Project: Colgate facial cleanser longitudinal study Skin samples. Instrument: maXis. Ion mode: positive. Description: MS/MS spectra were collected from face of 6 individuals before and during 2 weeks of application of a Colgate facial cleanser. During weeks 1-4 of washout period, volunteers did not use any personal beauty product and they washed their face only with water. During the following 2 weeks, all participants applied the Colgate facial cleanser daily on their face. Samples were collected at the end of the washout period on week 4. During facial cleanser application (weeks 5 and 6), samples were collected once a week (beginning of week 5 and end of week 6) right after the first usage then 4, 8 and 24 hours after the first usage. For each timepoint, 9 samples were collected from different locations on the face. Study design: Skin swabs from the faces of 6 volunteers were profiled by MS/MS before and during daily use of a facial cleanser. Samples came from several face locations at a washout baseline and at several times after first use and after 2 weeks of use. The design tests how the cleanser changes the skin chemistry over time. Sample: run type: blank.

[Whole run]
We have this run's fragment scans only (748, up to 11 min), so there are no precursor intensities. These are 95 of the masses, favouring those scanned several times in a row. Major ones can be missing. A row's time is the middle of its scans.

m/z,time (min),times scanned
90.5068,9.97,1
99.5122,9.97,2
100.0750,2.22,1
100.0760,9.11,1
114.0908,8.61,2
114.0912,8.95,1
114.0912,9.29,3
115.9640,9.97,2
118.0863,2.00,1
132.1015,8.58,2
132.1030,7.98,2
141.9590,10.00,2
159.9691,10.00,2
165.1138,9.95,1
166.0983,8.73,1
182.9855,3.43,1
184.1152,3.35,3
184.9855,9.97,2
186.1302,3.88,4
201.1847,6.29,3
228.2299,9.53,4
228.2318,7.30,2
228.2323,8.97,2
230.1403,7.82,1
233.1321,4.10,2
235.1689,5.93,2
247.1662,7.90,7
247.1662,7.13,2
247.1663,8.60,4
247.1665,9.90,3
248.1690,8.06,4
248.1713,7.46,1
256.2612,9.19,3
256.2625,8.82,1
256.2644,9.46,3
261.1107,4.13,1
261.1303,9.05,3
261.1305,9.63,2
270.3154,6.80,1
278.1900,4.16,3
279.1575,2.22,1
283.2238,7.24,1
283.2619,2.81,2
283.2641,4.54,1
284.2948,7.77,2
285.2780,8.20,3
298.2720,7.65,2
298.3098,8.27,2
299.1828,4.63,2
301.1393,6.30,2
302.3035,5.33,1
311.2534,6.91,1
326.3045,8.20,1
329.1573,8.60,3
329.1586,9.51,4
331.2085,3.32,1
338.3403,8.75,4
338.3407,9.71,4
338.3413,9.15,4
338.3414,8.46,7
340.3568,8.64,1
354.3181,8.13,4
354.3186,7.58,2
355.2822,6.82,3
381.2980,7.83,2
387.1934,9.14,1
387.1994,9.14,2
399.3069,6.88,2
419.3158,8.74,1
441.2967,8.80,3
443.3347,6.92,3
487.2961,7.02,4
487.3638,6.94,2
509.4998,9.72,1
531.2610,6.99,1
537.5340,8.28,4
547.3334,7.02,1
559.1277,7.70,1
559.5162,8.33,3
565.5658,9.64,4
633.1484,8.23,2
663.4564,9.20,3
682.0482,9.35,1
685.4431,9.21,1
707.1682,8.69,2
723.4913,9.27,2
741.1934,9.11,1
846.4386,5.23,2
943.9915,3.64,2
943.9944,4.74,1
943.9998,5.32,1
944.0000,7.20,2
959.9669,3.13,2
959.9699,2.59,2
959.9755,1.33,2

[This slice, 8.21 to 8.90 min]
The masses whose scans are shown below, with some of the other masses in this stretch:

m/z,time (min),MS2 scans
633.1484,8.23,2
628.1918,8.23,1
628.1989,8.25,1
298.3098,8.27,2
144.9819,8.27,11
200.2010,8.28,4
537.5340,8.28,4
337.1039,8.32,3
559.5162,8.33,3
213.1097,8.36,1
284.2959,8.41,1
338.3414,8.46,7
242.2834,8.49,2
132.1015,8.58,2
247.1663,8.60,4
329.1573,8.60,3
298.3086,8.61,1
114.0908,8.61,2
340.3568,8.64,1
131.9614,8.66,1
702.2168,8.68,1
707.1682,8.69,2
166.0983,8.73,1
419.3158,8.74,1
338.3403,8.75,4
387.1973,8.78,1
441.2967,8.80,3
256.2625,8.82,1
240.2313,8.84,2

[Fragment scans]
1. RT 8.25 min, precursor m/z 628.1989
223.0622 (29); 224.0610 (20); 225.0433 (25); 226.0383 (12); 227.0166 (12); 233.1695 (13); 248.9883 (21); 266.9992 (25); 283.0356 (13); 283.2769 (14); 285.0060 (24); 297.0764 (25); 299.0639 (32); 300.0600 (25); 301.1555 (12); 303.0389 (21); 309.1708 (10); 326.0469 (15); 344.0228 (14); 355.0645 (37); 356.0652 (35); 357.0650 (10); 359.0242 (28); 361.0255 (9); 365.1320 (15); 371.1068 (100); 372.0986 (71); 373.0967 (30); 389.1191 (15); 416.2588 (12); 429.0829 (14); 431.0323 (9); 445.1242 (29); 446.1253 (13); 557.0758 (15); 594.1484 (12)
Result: Reads as siloxane background ion. A better scan would help confirm this.

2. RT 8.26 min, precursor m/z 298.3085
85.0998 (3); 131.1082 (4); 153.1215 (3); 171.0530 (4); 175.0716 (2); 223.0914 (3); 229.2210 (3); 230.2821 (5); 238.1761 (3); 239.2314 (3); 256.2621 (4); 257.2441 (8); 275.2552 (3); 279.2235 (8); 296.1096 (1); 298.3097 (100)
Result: Composition C19H40NO+; not identified further. A better scan would help confirm this.

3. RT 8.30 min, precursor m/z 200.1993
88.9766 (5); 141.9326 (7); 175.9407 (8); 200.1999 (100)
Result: Best ion formula, uncertain: C12H26NO+. A better scan would help confirm this.

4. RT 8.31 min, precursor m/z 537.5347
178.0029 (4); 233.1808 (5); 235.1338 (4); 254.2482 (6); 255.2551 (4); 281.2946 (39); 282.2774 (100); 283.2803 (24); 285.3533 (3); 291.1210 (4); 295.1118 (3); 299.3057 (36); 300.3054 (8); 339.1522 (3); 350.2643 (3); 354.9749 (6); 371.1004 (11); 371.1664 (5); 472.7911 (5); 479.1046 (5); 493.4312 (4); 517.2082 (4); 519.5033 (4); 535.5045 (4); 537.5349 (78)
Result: [M+H]+ of C34H68N2O2; a weak lead is N-[2-(hexadecanoylamino)ethyl]hexadecanamide, CCCCCCCCCCCCCCCC(=O)NCCNC(=O)CCCCCCCCCCCCCCC or something close to it. A better scan would help confirm this.
Assigned peaks:
- 254.2482 = C16H32NO+
- 281.2946 = C18H37N2+
- 282.2774 = C18H36NO+
- 299.3057 = C18H39N2O+
- 537.5349 = C34H69N2O2+ precursor

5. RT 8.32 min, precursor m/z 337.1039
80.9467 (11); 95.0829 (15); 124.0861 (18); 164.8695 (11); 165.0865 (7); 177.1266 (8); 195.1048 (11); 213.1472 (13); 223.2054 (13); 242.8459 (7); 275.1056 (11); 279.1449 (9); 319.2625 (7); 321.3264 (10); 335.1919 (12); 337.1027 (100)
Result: Best ion formula, uncertain: C18H18NaO5+. A better scan would help confirm this.

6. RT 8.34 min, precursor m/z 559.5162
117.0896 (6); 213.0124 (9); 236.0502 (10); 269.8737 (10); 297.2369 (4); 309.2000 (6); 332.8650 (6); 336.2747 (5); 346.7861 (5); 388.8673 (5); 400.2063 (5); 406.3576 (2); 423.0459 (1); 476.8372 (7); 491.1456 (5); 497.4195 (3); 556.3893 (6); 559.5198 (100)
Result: Comes out with scan 4, and together they fit one molecule, C34H68N2O2, as [M+H]+ there and [M+Na]+ here. So this ion is probably C34H68N2NaO2+.

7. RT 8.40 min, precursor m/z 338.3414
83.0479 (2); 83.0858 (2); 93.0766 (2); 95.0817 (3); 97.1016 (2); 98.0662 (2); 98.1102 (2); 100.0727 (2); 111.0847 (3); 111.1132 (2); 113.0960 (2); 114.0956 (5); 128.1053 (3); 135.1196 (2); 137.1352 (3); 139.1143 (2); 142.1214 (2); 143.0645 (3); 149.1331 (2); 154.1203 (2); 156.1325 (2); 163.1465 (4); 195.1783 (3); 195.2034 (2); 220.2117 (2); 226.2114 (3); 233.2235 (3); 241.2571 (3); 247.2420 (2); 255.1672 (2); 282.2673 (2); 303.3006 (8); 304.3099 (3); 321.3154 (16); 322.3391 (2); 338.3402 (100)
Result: C22H44NO+; most likely C22H43NO as [M+H]+. No structure assigned.

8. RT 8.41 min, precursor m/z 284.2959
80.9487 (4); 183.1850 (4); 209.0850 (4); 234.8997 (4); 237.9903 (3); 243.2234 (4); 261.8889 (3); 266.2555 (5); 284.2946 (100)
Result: Composition C18H38NO+; not identified further. A better scan would help confirm this.

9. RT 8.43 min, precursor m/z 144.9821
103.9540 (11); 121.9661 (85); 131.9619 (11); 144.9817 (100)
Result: Best ion formula, uncertain: C5H2N2NaS+. A better scan would help confirm this. Some main peaks are unassigned, so the spectrum may be mixed.

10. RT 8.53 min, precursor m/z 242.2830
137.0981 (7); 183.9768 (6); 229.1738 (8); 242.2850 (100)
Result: Best ion formula, uncertain: C16H36N+.

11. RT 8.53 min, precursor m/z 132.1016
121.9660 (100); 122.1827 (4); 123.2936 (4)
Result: Best ion formula, uncertain: C6H14NO2+. A better scan would help confirm this. Some main peaks are unassigned, so the spectrum may be mixed.

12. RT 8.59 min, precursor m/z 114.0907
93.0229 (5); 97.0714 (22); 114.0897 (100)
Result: Best ion formula, uncertain: C6H12NO+. May be an in-source fragment.

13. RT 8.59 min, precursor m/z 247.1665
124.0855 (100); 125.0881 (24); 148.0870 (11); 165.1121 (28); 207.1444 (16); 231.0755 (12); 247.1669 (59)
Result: Best ion formula, uncertain: C12H19N6+.
Assigned peaks:
- 124.0855 = C6H10N3+
- 148.0870 = C8H10N3+ (C4H9N3 lost)
- 165.1121 = C8H13N4+ (C4H6N2 lost)
- 247.1669 = C12H19N6+ precursor

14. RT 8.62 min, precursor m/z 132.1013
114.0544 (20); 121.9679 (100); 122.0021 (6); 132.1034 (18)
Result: Best ion formula, uncertain: C6H14NO2+. Some main peaks are unassigned, so the spectrum may be mixed.

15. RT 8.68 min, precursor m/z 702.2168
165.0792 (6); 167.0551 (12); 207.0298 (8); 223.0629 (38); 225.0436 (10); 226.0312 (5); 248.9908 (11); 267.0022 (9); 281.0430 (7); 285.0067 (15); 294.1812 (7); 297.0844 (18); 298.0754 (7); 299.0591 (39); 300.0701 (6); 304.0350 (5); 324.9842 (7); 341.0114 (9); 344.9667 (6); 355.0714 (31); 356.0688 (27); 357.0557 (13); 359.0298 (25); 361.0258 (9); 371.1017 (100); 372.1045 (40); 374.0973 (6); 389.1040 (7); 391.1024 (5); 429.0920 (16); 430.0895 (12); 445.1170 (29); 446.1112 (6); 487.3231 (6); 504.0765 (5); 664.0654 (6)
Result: Reads as siloxane background ion.

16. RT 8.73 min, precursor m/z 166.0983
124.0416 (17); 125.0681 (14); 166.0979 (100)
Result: Best ion formula, uncertain: C8H12N3O+. A better scan would help confirm this.

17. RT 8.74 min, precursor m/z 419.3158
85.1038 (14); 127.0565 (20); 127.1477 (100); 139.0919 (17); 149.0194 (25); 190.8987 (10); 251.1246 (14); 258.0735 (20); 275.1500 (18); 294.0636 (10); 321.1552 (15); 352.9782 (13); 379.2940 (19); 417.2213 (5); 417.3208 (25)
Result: C26H43O4+; most likely C26H42O4 as [M+H]+. No structure assigned. Some main peaks are unassigned, so the spectrum may be mixed.

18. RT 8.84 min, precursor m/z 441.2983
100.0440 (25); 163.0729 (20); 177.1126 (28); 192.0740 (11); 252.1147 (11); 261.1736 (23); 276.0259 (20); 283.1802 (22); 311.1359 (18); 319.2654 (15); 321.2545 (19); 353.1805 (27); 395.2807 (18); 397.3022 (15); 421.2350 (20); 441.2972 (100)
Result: Elutes with scan 17, and the two masses fit one molecule, C26H42O4, as [M+H]+ there and [M+Na]+ here. So this ion is probably C26H42NaO4+.

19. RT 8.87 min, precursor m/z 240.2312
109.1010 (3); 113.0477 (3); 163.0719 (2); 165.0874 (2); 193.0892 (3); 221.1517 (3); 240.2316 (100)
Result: Best ion formula, uncertain: C15H30NO+. A better scan would help confirm this.

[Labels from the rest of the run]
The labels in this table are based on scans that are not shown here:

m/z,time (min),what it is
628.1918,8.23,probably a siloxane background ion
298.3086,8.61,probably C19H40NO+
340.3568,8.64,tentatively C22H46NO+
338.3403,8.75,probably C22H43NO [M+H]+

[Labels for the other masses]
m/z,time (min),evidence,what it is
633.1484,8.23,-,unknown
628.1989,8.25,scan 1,probably a siloxane background ion
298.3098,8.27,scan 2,probably C19H40NO+
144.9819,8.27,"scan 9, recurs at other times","tentatively C5H2N2NaS+ (the spectrum may be mixed) (perhaps background, or a peak's tail)"
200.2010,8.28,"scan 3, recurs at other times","tentatively C12H26NO+ (perhaps background, or a peak's tail)"
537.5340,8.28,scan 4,"tentatively N-[2-(hexadecanoylamino)ethyl]hexadecanamide or an isomer, C34H68N2O2 [M+H]+, usually a lab contaminant"
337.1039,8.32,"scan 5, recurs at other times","tentatively C18H18NaO5+ (perhaps background, or a peak's tail)"
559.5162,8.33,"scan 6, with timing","probably [M+Na]+ of the molecule that gives 537.5340 (tentatively N-[2-(hexadecanoylamino)ethyl]hexadecanamide or an isomer), usually a lab contaminant"
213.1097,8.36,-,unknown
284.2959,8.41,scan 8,probably C18H38NO+
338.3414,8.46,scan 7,probably C22H43NO [M+H]+
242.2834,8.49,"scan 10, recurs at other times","tentatively C16H36N+ (perhaps background, or a peak's tail)"
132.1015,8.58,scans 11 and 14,tentatively C6H14NO2+ (the spectrum may be mixed)
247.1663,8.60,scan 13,tentatively C12H19N6+
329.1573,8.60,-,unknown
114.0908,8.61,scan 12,tentatively C6H12NO+
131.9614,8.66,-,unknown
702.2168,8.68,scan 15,probably a siloxane background ion
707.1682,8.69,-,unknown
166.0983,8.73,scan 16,tentatively C8H12N3O+
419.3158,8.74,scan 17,probably C26H42O4 [M+H]+ (the spectrum may be mixed)
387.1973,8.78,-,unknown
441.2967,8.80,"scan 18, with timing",probably [M+Na]+ of the molecule that gives 419.3158 (C26H42O4)
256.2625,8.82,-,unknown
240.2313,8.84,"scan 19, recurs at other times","tentatively C15H30NO+ (perhaps background, or a peak's tail)"

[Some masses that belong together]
- At 8.28 min, 2 masses probably come from one molecule, tentatively N-[2-(hexadecanoylamino)ethyl]hexadecanamide or an isomer (C34H68N2O2), usually a lab contaminant: 537.5340 [M+H]+ and 559.5162 [M+Na]+.
- At 8.74 min, 2 masses probably come from one molecule, C26H42O4: 419.3158 [M+H]+ and 441.2967 [M+Na]+.